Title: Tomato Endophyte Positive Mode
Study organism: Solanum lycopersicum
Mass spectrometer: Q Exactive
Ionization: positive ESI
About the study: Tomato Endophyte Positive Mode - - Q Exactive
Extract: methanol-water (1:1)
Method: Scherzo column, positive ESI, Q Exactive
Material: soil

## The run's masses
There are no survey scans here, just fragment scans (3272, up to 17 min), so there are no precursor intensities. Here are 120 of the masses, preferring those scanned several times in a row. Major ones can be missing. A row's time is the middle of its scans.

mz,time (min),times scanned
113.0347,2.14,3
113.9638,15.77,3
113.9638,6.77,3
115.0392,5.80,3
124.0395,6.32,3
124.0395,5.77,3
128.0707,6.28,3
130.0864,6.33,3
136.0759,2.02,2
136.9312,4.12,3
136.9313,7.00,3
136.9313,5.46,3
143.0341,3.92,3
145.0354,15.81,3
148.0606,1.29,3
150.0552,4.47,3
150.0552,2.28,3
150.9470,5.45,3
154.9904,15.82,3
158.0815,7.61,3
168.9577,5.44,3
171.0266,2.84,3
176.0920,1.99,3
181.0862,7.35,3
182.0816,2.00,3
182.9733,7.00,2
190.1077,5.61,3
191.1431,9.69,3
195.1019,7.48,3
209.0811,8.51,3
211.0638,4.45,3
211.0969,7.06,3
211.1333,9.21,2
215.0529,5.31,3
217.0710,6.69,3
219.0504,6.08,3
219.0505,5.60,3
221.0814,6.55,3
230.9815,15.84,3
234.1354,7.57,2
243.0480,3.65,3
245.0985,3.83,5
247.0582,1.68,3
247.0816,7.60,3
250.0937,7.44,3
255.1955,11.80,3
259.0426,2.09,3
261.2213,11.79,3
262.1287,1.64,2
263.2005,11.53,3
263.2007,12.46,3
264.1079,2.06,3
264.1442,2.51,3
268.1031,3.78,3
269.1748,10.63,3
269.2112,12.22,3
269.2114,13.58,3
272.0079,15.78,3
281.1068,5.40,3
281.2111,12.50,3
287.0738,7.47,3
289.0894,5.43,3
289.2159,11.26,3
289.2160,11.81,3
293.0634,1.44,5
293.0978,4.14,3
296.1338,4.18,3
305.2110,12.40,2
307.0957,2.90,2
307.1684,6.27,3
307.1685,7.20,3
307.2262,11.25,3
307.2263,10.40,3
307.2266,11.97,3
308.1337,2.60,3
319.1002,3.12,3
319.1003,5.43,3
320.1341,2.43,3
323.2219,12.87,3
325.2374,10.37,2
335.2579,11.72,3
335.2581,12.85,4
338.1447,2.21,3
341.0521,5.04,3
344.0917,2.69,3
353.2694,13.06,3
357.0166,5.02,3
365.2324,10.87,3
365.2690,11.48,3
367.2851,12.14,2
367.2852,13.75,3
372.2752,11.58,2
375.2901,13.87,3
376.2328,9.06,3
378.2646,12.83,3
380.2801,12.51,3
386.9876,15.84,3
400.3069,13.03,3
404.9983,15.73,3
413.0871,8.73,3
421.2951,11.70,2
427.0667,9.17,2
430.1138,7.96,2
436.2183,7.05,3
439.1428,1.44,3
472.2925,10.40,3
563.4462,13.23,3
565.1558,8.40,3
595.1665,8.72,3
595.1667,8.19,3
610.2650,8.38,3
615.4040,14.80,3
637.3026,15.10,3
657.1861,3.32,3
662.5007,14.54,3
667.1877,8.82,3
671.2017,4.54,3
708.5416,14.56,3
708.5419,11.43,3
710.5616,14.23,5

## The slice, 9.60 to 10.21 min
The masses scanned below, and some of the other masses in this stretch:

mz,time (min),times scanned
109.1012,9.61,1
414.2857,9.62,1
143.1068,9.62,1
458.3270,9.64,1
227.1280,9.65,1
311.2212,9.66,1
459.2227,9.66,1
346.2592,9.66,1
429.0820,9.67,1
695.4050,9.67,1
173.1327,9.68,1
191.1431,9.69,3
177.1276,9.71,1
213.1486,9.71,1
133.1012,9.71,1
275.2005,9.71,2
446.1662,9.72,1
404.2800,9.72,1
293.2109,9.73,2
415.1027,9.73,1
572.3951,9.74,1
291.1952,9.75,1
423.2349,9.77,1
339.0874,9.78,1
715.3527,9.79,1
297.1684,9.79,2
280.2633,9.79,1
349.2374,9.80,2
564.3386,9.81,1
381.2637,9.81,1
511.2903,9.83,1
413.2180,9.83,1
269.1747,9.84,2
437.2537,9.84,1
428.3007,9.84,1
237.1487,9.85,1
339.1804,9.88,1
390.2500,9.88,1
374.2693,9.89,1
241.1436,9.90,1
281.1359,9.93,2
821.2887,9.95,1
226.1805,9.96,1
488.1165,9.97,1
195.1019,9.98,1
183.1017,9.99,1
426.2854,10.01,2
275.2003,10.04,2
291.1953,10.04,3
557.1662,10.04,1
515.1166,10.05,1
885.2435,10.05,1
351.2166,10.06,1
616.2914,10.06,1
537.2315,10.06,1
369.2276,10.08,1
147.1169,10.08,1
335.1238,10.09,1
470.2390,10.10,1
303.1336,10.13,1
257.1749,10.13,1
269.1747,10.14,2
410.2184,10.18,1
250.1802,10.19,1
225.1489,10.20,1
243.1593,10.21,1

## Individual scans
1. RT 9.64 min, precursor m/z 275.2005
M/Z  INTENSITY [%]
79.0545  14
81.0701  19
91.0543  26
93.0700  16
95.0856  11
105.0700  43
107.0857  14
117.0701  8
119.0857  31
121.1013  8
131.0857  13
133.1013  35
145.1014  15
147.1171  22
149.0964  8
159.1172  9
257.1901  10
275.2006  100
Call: Ion formula C18H27O2+; adduct and structure open.
Fragment ions:
- m/z 79.0545 C6H7+
- m/z 81.0701 C6H9+
- m/z 91.0543 C7H7+
- m/z 93.0700 C7H9+
- m/z 95.0856 C7H11+
- m/z 105.0700 C8H9+
- m/z 107.0857 C8H11+
- m/z 117.0701 C9H9+
- m/z 119.0857 C9H11+
- m/z 131.0857 C10H11+
- m/z 145.1014 C11H13+
- m/z 147.1171 C11H15+
- m/z 149.0964 C10H13O+
- m/z 159.1172 C12H15+
- m/z 257.1901 C18H25O+ loss of H2O
- m/z 275.2006 precursor

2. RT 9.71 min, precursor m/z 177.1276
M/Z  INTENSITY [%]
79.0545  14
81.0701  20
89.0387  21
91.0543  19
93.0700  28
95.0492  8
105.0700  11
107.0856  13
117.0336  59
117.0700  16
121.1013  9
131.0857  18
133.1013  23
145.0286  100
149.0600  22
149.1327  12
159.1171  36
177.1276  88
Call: Ion formula C12H17O+; adduct and structure open.
Fragment ions:
- m/z 79.0545 C6H7+ loss of C6H10O
- m/z 81.0701 C6H9+ loss of C6H8O
- m/z 89.0387 C7H5+ loss of C5H12O
- m/z 91.0543 C7H7+ loss of C5H10O
- m/z 93.0700 C7H9+ loss of C5H8O
- m/z 95.0492 C6H7O+ loss of C6H10
- m/z 105.0700 C8H9+ loss of C4H8O
- m/z 107.0856 C8H11+ loss of C4H6O
- m/z 117.0700 C9H9+ loss of C3H8O
- m/z 131.0857 C10H11+ loss of C2H6O
- m/z 149.1327 C11H17+ loss of CO
- m/z 159.1171 C12H15+ loss of H2O
- m/z 177.1276 precursor

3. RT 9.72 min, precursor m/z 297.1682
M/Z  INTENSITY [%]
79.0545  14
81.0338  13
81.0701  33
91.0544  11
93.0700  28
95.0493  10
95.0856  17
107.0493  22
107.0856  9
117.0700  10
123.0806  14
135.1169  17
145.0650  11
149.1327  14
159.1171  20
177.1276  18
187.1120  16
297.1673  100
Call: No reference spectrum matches. Tentative formulas, best first: C14H26NaO5+, score 0.27. Small ions: 159.1171 C12H15+, 149.1327 C11H17+, 135.1169 C10H15+, 123.0806 C8H11O+, 117.0700 C9H9+, 107.0856 C8H11+, 107.0493 C7H7O+, 95.0856 C7H11+, 95.0493 C6H7O+, 93.0700 C7H9+, 91.0544 C7H7+, 81.0701 C6H9+, 81.0338 C5H5O+, 79.0545 C6H7+.

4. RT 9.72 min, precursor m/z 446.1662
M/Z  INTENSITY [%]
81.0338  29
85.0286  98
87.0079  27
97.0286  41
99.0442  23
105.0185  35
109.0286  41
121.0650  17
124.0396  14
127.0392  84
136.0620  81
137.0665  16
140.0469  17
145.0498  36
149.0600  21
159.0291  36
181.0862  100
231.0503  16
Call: C19H28NO11+; most likely C19H24O11 as [M+NH4]+. No structure assigned.
Fragment ions:
- m/z 81.0338 C5H5O+
- m/z 85.0286 C4H5O2+
- m/z 87.0079 C3H3O3+
- m/z 97.0286 C5H5O2+
- m/z 99.0442 C5H7O2+
- m/z 105.0185 C3H5O4+
- m/z 109.0286 C6H5O2+
- m/z 121.0650 C8H9O+
- m/z 127.0392 C6H7O3+
- m/z 140.0469 C7H8O3+•
- m/z 145.0498 C6H9O4+
- m/z 149.0600 C9H9O2+
- m/z 159.0291 C6H7O5+
- m/z 181.0862 C10H13O3+
- m/z 231.0503 C9H11O7+
Possible structures for C19H24O11 [M+NH4]+ (probability):
- C=CCc1cc(OC)c(O)c(OC2OC(COC(=O)CC(=O)O)C(O)C(O)C2O)c1 (in silico): 0.11
- none of these: 0.89

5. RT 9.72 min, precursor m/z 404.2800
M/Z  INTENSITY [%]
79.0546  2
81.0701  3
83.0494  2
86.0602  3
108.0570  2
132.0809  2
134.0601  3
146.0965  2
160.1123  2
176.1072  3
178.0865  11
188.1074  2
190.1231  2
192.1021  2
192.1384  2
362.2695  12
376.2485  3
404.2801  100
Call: Ion formula C24H38NO4+; adduct and structure open.
Fragment ions:
- m/z 79.0546 C6H7+
- m/z 81.0701 C6H9+
- m/z 83.0494 C5H7O+
- m/z 86.0602 C4H8NO+
- m/z 108.0570 C7H8O+•
- m/z 132.0809 C9H10N+
- m/z 134.0601 C8H8NO+
- m/z 146.0965 C10H12N+
- m/z 160.1123 C11H14N+
- m/z 176.1072 C11H14NO+
- m/z 178.0865 C10H12NO2+
- m/z 188.1074 C12H14NO+
- m/z 190.1231 C12H16NO+
- m/z 192.1021 C11H14NO2+
- m/z 192.1384 C12H18NO+
- m/z 362.2695 C22H36NO3+ loss of C2H2O
- m/z 376.2485 C22H34NO4+ loss of C2H4
- m/z 404.2801 precursor

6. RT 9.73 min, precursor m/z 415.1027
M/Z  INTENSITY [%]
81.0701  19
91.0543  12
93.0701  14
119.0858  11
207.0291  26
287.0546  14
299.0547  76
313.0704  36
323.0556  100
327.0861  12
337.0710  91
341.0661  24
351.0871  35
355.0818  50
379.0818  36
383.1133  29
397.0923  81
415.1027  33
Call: Ion formula C21H19O9+; adduct and structure open.
Fragment ions:
- m/z 81.0701 C6H9+
- m/z 91.0543 C7H7+
- m/z 93.0701 C7H9+
- m/z 119.0858 C9H11+
- m/z 207.0291 C10H7O5+
- m/z 287.0546 C15H11O6+
- m/z 299.0547 C16H11O6+
- m/z 313.0704 C17H13O6+
- m/z 323.0556 C18H11O6+ loss of C3H8O3
- m/z 327.0861 C18H15O6+ loss of C3H4O3
- m/z 337.0710 C19H13O6+ loss of C2H6O3
- m/z 341.0661 C18H13O7+ loss of C3H6O2
- m/z 351.0871 C20H15O6+ loss of CH2O2 + H2O
- m/z 355.0818 C19H15O7+ loss of C2H4O2
- m/z 379.0818 C21H15O7+ loss of 2 H2O
- m/z 397.0923 C21H17O8+ loss of H2O
- m/z 415.1027 precursor

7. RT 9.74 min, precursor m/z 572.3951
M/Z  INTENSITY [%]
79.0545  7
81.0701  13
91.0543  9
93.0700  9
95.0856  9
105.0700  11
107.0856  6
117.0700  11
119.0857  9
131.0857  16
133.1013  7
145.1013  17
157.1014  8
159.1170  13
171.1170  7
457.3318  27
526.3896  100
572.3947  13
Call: Ion formula C34H54NO6+; adduct and structure open.
Fragment ions:
- m/z 79.0545 C6H7+
- m/z 81.0701 C6H9+
- m/z 91.0543 C7H7+
- m/z 93.0700 C7H9+
- m/z 95.0856 C7H11+
- m/z 105.0700 C8H9+
- m/z 107.0856 C8H11+
- m/z 117.0700 C9H9+
- m/z 119.0857 C9H11+
- m/z 131.0857 C10H11+
- m/z 145.1013 C11H13+
- m/z 157.1014 C12H13+
- m/z 159.1170 C12H15+
- m/z 171.1170 C13H15+
- m/z 457.3318 C29H45O4+
- m/z 526.3896 C33H52NO4+ loss of CH2O2
- m/z 572.3947 precursor

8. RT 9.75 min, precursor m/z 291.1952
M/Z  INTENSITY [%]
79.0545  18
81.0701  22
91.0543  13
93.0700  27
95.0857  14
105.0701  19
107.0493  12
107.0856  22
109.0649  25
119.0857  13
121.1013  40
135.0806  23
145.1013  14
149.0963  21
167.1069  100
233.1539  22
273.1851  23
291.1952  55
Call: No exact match. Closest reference: FA 18:4+1O, CCC=CCC1C(=O)C=CC1CCCCCCCC(=O)O ([M+H-H2O]+ 275.2006), shifted by +15.9949 (+O). That gives C18H27O3+. Treat the relationship as a lead only.
Fragment ions:
- m/z 79.0545 C6H7+
- m/z 81.0701 C6H9+
- m/z 91.0543 C7H7+
- m/z 93.0700 C7H9+
- m/z 95.0857 C7H11+
- m/z 105.0701 C8H9+
- m/z 107.0493 C7H7O+
- m/z 107.0856 C8H11+
- m/z 109.0649 C7H9O+
- m/z 119.0857 C9H11+
- m/z 135.0806 C9H11O+
- m/z 145.1013 C11H13+
- m/z 149.0963 C10H13O+
- m/z 167.1069 C10H15O2+
- m/z 273.1851 C18H25O2+ loss of H2O
- m/z 291.1952 precursor

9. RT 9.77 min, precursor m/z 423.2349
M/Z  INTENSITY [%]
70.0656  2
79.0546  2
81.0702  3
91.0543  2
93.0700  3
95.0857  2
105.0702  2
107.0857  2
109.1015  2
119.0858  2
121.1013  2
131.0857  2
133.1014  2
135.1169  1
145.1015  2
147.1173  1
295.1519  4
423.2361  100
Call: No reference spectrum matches. No confident formula. Small ions: 147.1173 C11H15+, 145.1015 C11H13+, 135.1169 C10H15+, 131.0857 C10H11+, 119.0858 C9H11+, 109.1015 C8H13+, 107.0857 C8H11+, 105.0702 C8H9+, 95.0857 C7H11+, 93.0700 C7H9+, 91.0543 C7H7+, 81.0702 C6H9+, 79.0546 C6H7+, 70.0656 C4H8N+.

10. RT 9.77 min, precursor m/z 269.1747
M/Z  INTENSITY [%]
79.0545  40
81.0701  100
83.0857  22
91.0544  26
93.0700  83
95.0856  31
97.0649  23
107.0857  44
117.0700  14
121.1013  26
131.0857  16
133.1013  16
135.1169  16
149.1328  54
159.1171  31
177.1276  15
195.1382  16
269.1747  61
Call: Ion formula C15H25O4+; adduct and structure open.
Fragment ions:
- m/z 79.0545 C6H7+
- m/z 81.0701 C6H9+
- m/z 83.0857 C6H11+
- m/z 91.0544 C7H7+
- m/z 93.0700 C7H9+
- m/z 95.0856 C7H11+
- m/z 97.0649 C6H9O+
- m/z 107.0857 C8H11+
- m/z 117.0700 C9H9+
- m/z 131.0857 C10H11+
- m/z 135.1169 C10H15+
- m/z 149.1328 C11H17+
- m/z 159.1171 C12H15+
- m/z 177.1276 C12H17O+ loss of C3H8O3
- m/z 195.1382 C12H19O2+ loss of C3H6O2
- m/z 269.1747 precursor

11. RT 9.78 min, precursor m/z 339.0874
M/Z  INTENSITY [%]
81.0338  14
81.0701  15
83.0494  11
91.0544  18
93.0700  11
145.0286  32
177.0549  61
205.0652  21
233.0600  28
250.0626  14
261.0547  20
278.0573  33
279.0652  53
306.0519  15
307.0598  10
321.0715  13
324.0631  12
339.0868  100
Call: Ion formula C19H15O6+; adduct and structure open.
Fragment ions:
- m/z 81.0338 C5H5O+
- m/z 83.0494 C5H7O+
- m/z 91.0544 C7H7+
- m/z 93.0700 C7H9+
- m/z 145.0286 C9H5O2+
- m/z 177.0549 C10H9O3+
- m/z 205.0652 C15H9O+
- m/z 233.0600 C16H9O2+
- m/z 250.0626 C16H10O3+•
- m/z 261.0547 C17H9O3+ loss of C2H6O3
- m/z 278.0573 C17H10O4+•
- m/z 279.0652 C17H11O4+ loss of C2H4O2
- m/z 306.0519 C18H10O5+•
- m/z 307.0598 C18H11O5+ loss of CH4O
- m/z 324.0631 C18H12O6+•
- m/z 339.0868 precursor

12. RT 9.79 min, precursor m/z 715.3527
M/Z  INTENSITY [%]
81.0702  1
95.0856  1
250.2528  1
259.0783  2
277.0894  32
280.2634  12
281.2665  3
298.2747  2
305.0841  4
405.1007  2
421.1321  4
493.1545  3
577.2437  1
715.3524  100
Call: C33H56NaO15+; most likely C33H56O15 as [M+Na]+. No structure assigned. This scan alone may not settle the call.
Fragment ions:
- m/z 81.0702 C6H9+
- m/z 95.0856 C7H11+
- m/z 259.0783 C9H16NaO7+
- m/z 277.0894 C9H18NaO8+
- m/z 305.0841 C10H18NaO9+
- m/z 405.1007 C14H22NaO12+
- m/z 421.1321 C15H26NaO12+
- m/z 715.3524 precursor

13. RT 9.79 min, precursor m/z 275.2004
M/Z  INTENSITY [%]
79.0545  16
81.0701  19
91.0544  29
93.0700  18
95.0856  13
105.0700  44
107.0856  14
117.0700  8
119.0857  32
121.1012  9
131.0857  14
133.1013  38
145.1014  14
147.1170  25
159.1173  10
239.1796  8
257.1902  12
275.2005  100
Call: Ion formula C18H27O2+; adduct and structure open.
Fragment ions:
- m/z 79.0545 C6H7+
- m/z 81.0701 C6H9+
- m/z 91.0544 C7H7+
- m/z 93.0700 C7H9+
- m/z 95.0856 C7H11+
- m/z 105.0700 C8H9+
- m/z 107.0856 C8H11+
- m/z 117.0700 C9H9+
- m/z 119.0857 C9H11+
- m/z 131.0857 C10H11+
- m/z 145.1014 C11H13+
- m/z 147.1170 C11H15+
- m/z 159.1173 C12H15+
- m/z 239.1796 C18H23+ loss of 2 H2O
- m/z 257.1902 C18H25O+ loss of H2O
- m/z 275.2005 precursor

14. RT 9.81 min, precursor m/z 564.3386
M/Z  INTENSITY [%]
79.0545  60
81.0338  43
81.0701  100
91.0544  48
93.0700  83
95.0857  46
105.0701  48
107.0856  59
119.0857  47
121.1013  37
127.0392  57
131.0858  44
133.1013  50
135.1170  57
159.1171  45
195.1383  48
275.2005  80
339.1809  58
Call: Best ion formula, uncertain: C27H50NO11+.
Fragment ions:
- m/z 79.0545 C6H7+
- m/z 81.0338 C5H5O+
- m/z 81.0701 C6H9+
- m/z 91.0544 C7H7+
- m/z 93.0700 C7H9+
- m/z 95.0857 C7H11+
- m/z 105.0701 C8H9+
- m/z 107.0856 C8H11+
- m/z 119.0857 C9H11+
- m/z 127.0392 C6H7O3+
- m/z 131.0858 C10H11+
- m/z 135.1170 C10H15+
- m/z 159.1171 C12H15+
- m/z 195.1383 C12H19O2+
- m/z 275.2005 C18H27O2+

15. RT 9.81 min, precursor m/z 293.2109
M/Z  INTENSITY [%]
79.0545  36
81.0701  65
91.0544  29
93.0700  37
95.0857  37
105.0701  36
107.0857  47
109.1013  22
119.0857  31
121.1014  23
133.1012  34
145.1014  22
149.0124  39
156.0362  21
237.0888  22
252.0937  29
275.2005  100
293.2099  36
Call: Ion formula C18H29O3+; adduct and structure open. Likely class: Fatty Acyls.
Fragment ions:
- m/z 79.0545 C6H7+
- m/z 81.0701 C6H9+
- m/z 91.0544 C7H7+
- m/z 93.0700 C7H9+
- m/z 95.0857 C7H11+
- m/z 105.0701 C8H9+
- m/z 107.0857 C8H11+
- m/z 109.1013 C8H13+
- m/z 119.0857 C9H11+
- m/z 145.1014 C11H13+
- m/z 275.2005 C18H27O2+ loss of H2O
- m/z 293.2099 precursor

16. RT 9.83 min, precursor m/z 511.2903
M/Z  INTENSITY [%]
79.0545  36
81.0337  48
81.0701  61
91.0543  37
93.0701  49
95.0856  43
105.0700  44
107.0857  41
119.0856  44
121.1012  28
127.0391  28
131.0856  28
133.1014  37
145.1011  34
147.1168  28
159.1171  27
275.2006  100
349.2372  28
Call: Ion formula C27H43O9+; adduct and structure open.
Fragment ions:
- m/z 79.0545 C6H7+
- m/z 81.0337 C5H5O+
- m/z 81.0701 C6H9+
- m/z 91.0543 C7H7+
- m/z 93.0701 C7H9+
- m/z 95.0856 C7H11+
- m/z 105.0700 C8H9+
- m/z 107.0857 C8H11+
- m/z 119.0856 C9H11+
- m/z 127.0391 C6H7O3+
- m/z 131.0856 C10H11+
- m/z 145.1011 C11H13+
- m/z 147.1168 C11H15+
- m/z 159.1171 C12H15+
- m/z 275.2006 C18H27O2+
- m/z 349.2372 C21H33O4+

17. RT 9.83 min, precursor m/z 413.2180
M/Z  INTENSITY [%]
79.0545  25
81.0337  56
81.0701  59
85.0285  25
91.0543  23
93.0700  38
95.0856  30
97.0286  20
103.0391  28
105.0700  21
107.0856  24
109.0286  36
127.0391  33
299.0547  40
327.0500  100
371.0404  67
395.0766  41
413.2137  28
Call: Best ion formula, uncertain: C21H33O8+. This scan alone may not settle the call.
Fragment ions:
- m/z 79.0545 C6H7+
- m/z 81.0337 C5H5O+
- m/z 81.0701 C6H9+
- m/z 85.0285 C4H5O2+
- m/z 91.0543 C7H7+
- m/z 93.0700 C7H9+
- m/z 95.0856 C7H11+
- m/z 97.0286 C5H5O2+
- m/z 103.0391 C4H7O3+
- m/z 105.0700 C8H9+
- m/z 107.0856 C8H11+
- m/z 109.0286 C6H5O2+
- m/z 127.0391 C6H7O3+
- m/z 413.2137 precursor

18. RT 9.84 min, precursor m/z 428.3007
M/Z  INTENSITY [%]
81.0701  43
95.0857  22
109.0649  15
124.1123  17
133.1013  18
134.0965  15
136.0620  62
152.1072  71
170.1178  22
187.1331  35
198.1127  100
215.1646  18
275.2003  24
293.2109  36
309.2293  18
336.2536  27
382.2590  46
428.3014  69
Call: Best ion formula, uncertain: C23H42NO6+.
Fragment ions:
- m/z 81.0701 C6H9+
- m/z 95.0857 C7H11+
- m/z 109.0649 C7H9O+
- m/z 124.1123 C8H14N+
- m/z 134.0965 C9H12N+
- m/z 152.1072 C9H14NO+
- m/z 170.1178 C9H16NO2+
- m/z 187.1331 C10H19O3+
- m/z 198.1127 C10H16NO3+
- m/z 215.1646 C12H23O3+
- m/z 293.2109 C18H29O3+
- m/z 309.2293 C18H31NO3+•
- m/z 336.2536 C20H34NO3+ loss of C3H8O3
- m/z 382.2590 C21H36NO5+ loss of C2H6O
- m/z 428.3014 precursor

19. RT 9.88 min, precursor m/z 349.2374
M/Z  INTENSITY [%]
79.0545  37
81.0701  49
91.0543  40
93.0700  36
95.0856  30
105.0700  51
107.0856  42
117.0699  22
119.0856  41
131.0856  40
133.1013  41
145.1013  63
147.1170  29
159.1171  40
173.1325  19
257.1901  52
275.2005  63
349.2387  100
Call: Ion formula C21H33O4+; adduct and structure open.
Fragment ions:
- m/z 79.0545 C6H7+
- m/z 81.0701 C6H9+
- m/z 91.0543 C7H7+
- m/z 93.0700 C7H9+
- m/z 95.0856 C7H11+
- m/z 105.0700 C8H9+
- m/z 107.0856 C8H11+
- m/z 117.0699 C9H9+
- m/z 119.0856 C9H11+
- m/z 131.0856 C10H11+
- m/z 145.1013 C11H13+
- m/z 147.1170 C11H15+
- m/z 159.1171 C12H15+
- m/z 173.1325 C13H17+
- m/z 257.1901 C18H25O+ loss of C3H8O3
- m/z 275.2005 C18H27O2+ loss of C3H6O2
- m/z 349.2387 precursor

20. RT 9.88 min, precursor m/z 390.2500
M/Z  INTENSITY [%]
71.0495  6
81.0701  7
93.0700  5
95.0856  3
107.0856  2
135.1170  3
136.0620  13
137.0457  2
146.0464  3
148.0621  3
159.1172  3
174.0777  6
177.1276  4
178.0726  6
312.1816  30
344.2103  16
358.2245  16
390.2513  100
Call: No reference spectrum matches. Tentative formulas, best first: C20H32N5O3+, score 0.40. Losses from the precursor: CH4O to 358.2245. Small ions: 174.0777 C8H8N5+, 159.1172 C12H15+, 148.0621 C6H6N5+, 146.0464 C6H4N5+, 136.0620 C5H6N5+, 135.1170 C10H15+, 107.0856 C8H11+, 95.0856 C7H11+, 93.0700 C7H9+, 81.0701 C6H9+, 71.0495 C4H7O+.

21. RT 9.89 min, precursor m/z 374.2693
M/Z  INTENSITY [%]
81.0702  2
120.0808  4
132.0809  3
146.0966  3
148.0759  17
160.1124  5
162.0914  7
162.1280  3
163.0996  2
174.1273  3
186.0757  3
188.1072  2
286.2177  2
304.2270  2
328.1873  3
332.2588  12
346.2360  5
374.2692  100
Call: Best ion formula, uncertain: C23H36NO3+.
Fragment ions:
- m/z 81.0702 C6H9+
- m/z 120.0808 C8H10N+
- m/z 132.0809 C9H10N+
- m/z 146.0966 C10H12N+
- m/z 148.0759 C9H10NO+
- m/z 160.1124 C11H14N+
- m/z 162.0914 C10H12NO+
- m/z 162.1280 C11H16N+
- m/z 163.0996 C10H13NO+•
- m/z 174.1273 C12H16N+
- m/z 188.1072 C12H14NO+
- m/z 286.2177 C19H28NO+ loss of C4H8O2
- m/z 304.2270 C19H30NO2+ loss of C4H6O
- m/z 332.2588 C21H34NO2+ loss of C2H2O
- m/z 374.2692 precursor

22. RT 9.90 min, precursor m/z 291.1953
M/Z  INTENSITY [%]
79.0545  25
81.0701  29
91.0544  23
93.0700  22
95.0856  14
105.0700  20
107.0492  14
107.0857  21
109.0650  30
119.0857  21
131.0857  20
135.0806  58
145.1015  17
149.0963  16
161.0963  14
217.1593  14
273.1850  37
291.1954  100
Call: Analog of Rupestonic acid (C=C(C(=O)O)C1CCC(C)C2CC(=O)C(C)=C2C1); mass difference +42.0470, +C3H6. So [M+H]+ of C18H26O3. The scaffold is a hypothesis.
Fragment ions:
- m/z 79.0545 C6H7+
- m/z 81.0701 C6H9+
- m/z 91.0544 C7H7+
- m/z 93.0700 C7H9+
- m/z 95.0856 C7H11+
- m/z 105.0700 C8H9+
- m/z 107.0857 C8H11+
- m/z 109.0650 C7H9O+
- m/z 119.0857 C9H11+
- m/z 131.0857 C10H11+
- m/z 135.0806 C9H11O+
- m/z 145.1015 C11H13+
- m/z 161.0963 C11H13O+
- m/z 273.1850 C18H25O2+ loss of H2O
- m/z 291.1954 precursor

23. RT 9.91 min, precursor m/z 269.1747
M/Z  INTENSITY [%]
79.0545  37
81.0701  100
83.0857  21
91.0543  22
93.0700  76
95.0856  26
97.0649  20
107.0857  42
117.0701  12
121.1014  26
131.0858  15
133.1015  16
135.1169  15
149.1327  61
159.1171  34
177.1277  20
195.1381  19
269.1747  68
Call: Level 3: related to the [M+H]+ ion of 1,4-dioxacyclohexadecane-5,16-dione, O=C1CCCCCCCCCCC(=O)OCCO1, with +C (+12.0000 Da). That gives C15H24O4 ([M+H]+). Treat the relationship as a lead only.
Fragment ions:
- m/z 79.0545 C6H7+
- m/z 81.0701 C6H9+
- m/z 83.0857 C6H11+
- m/z 91.0543 C7H7+
- m/z 93.0700 C7H9+
- m/z 95.0856 C7H11+
- m/z 97.0649 C6H9O+
- m/z 107.0857 C8H11+
- m/z 117.0701 C9H9+
- m/z 131.0858 C10H11+
- m/z 135.1169 C10H15+
- m/z 149.1327 C11H17+
- m/z 159.1171 C12H15+
- m/z 177.1277 C12H17O+ loss of C3H8O3
- m/z 195.1381 C12H19O2+ loss of C3H6O2
- m/z 269.1747 precursor

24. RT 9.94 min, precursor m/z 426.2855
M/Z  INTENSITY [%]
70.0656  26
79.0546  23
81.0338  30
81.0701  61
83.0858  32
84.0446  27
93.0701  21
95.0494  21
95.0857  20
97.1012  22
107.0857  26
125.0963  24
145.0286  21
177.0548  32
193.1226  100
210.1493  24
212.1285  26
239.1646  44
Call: Ion formula C23H40NO6+; adduct and structure open.
Fragment ions:
- m/z 70.0656 C4H8N+
- m/z 79.0546 C6H7+
- m/z 81.0338 C5H5O+
- m/z 81.0701 C6H9+
- m/z 83.0858 C6H11+
- m/z 84.0446 C4H6NO+
- m/z 93.0701 C7H9+
- m/z 95.0494 C6H7O+
- m/z 95.0857 C7H11+
- m/z 97.1012 C7H13+
- m/z 107.0857 C8H11+
- m/z 125.0963 C8H13O+
- m/z 145.0286 C9H5O2+
- m/z 177.0548 C10H9O3+
- m/z 193.1226 C12H17O2+
- m/z 210.1493 C12H20NO2+
- m/z 212.1285 C11H18NO3+
- m/z 239.1646 C14H23O3+

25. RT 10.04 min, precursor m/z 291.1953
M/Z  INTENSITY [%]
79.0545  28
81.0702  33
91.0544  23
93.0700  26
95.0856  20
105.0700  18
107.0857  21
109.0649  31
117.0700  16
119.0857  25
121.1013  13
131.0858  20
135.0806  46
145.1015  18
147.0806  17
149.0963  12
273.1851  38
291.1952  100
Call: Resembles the [M+H]+ spectrum of 8-[3-oxo-2-[(E)-pent-2-enyl]cyclopenten-1-yl]octanoic acid (CCC=CCC1=C(CCCCCCCC(=O)O)CCC1=O, m/z 293.2111); the precursor differs by -H2. Likely C18H26O3, observed as [M+H]+. Likely change: two fewer hydrogens (one more ring or double bond). The formula is firmer than the structure.
Fragment ions:
- m/z 79.0545 C6H7+
- m/z 81.0702 C6H9+
- m/z 91.0544 C7H7+
- m/z 93.0700 C7H9+
- m/z 95.0856 C7H11+
- m/z 105.0700 C8H9+
- m/z 107.0857 C8H11+
- m/z 109.0649 C7H9O+
- m/z 117.0700 C9H9+
- m/z 119.0857 C9H11+
- m/z 131.0858 C10H11+
- m/z 135.0806 C9H11O+
- m/z 145.1015 C11H13+
- m/z 147.0806 C10H11O+
- m/z 149.0963 C10H13O+
- m/z 273.1851 C18H25O2+ loss of H2O
- m/z 291.1952 precursor

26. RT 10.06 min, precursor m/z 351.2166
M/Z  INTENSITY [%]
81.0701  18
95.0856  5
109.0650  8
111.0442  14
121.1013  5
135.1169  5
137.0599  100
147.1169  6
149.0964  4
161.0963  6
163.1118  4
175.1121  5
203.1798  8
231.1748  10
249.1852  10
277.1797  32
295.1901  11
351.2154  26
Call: Ion formula C20H31O5+; adduct and structure open.
Fragment ions:
- m/z 81.0701 C6H9+
- m/z 95.0856 C7H11+
- m/z 109.0650 C7H9O+
- m/z 111.0442 C6H7O2+
- m/z 135.1169 C10H15+
- m/z 137.0599 C8H9O2+
- m/z 147.1169 C11H15+
- m/z 149.0964 C10H13O+
- m/z 161.0963 C11H13O+
- m/z 163.1118 C11H15O+
- m/z 175.1121 C12H15O+
- m/z 203.1798 C15H23+
- m/z 231.1748 C16H23O+
- m/z 249.1852 C16H25O2+
- m/z 277.1797 C17H25O3+ loss of C3H6O2
- m/z 295.1901 C17H27O4+ loss of C3H4O
- m/z 351.2154 precursor

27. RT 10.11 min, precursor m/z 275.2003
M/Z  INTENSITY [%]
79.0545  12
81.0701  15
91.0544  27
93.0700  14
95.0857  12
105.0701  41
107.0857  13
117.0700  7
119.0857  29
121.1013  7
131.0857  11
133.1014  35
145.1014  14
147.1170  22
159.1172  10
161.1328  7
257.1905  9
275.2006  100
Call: Ion formula C18H27O2+; adduct and structure open.
Fragment ions:
- m/z 79.0545 C6H7+
- m/z 81.0701 C6H9+
- m/z 91.0544 C7H7+
- m/z 93.0700 C7H9+
- m/z 95.0857 C7H11+
- m/z 105.0701 C8H9+
- m/z 107.0857 C8H11+
- m/z 117.0700 C9H9+
- m/z 119.0857 C9H11+
- m/z 131.0857 C10H11+
- m/z 145.1014 C11H13+
- m/z 147.1170 C11H15+
- m/z 159.1172 C12H15+
- m/z 161.1328 C12H17+
- m/z 257.1905 C18H25O+ loss of H2O
- m/z 275.2006 precursor

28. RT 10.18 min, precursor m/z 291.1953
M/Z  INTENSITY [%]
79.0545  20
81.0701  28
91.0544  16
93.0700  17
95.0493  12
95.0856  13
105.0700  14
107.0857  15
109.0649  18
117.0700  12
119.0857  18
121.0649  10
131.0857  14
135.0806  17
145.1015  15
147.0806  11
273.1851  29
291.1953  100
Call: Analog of 8-[3-oxo-2-[(E)-pent-2-enyl]cyclopenten-1-yl]octanoic acid (CCC=CCC1=C(CCCCCCCC(=O)O)CCC1=O); mass difference -2.0157, -H2. So [M+H]+ of C18H26O3. Likely change: two fewer hydrogens (one more ring or double bond). The link is tentative.
Fragment ions:
- m/z 79.0545 C6H7+
- m/z 81.0701 C6H9+
- m/z 91.0544 C7H7+
- m/z 93.0700 C7H9+
- m/z 95.0493 C6H7O+
- m/z 95.0856 C7H11+
- m/z 105.0700 C8H9+
- m/z 107.0857 C8H11+
- m/z 109.0649 C7H9O+
- m/z 117.0700 C9H9+
- m/z 119.0857 C9H11+
- m/z 121.0649 C8H9O+
- m/z 131.0857 C10H11+
- m/z 135.0806 C9H11O+
- m/z 145.1015 C11H13+
- m/z 147.0806 C10H11O+
- m/z 273.1851 C18H25O2+ loss of H2O
- m/z 291.1953 precursor

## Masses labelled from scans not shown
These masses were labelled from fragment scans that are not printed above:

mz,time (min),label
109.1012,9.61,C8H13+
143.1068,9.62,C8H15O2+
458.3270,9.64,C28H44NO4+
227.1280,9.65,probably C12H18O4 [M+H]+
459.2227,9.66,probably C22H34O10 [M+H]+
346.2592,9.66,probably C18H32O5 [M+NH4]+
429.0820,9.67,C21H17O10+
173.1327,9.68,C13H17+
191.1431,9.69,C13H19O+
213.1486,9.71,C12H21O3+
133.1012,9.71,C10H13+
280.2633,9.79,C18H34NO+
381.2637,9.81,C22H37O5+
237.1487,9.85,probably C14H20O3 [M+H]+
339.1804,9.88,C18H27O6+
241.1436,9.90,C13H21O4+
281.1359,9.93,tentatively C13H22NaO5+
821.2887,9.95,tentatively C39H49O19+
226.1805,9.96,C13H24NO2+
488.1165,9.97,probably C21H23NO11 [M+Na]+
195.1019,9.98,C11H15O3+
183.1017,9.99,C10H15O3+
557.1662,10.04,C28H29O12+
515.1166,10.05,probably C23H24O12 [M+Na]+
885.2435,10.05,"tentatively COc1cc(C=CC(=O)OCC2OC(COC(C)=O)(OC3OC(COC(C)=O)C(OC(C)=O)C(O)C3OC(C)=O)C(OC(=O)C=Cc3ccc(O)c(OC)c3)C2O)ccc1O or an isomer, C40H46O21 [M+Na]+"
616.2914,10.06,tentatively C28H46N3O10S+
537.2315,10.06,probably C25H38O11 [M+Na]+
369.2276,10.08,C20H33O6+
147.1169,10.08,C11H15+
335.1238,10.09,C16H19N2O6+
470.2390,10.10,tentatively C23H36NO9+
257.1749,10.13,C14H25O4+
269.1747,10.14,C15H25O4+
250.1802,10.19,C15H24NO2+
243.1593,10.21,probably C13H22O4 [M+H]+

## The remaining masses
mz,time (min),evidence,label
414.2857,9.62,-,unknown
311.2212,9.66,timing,probably [M+H-H2O]+ of the molecule that gives 346.2592 (C18H32O5)
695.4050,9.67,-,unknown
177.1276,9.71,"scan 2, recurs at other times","C12H17O+ (perhaps background, or a peak's tail)"
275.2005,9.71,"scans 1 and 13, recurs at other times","C18H27O2+ (perhaps background, or a peak's tail)"
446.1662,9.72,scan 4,probably C19H24O11 [M+NH4]+
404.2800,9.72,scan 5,C24H38NO4+
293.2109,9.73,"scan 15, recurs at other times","C18H29O3+ (perhaps background, or a peak's tail)"
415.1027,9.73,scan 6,C21H19O9+
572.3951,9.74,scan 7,C34H54NO6+
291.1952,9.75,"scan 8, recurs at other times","C18H27O3+ (perhaps background, or a peak's tail)"
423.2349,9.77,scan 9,unknown
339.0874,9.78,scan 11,C19H15O6+
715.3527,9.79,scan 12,probably C33H56O15 [M+Na]+
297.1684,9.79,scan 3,unknown
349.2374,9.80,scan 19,C21H33O4+
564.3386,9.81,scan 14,tentatively C27H50NO11+
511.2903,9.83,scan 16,C27H43O9+
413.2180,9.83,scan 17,tentatively C21H33O8+
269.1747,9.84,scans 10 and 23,probably C15H24O4 [M+H]+
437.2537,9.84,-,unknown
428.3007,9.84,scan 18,tentatively C23H42NO6+
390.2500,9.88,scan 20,unknown
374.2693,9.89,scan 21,tentatively C23H36NO3+
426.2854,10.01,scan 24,C23H40NO6+
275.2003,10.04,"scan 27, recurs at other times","C18H27O2+ (perhaps background, or a peak's tail)"
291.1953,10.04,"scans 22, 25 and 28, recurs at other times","probably C18H26O3 [M+H]+ (perhaps background, or a peak's tail)"
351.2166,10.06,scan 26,C20H31O5+
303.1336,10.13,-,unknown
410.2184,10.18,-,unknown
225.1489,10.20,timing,probably [M+H-H2O]+ of the molecule that gives 243.1593 (C13H22O4)

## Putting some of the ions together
- At 9.66 min, 2 masses probably come from one molecule, C18H32O5: 346.2592 [M+NH4]+ and 311.2212 [M+H-H2O]+.
- At 10.21 min, 2 masses probably come from one molecule, C13H22O4: 243.1593 [M+H]+ and 225.1489 [M+H-H2O]+.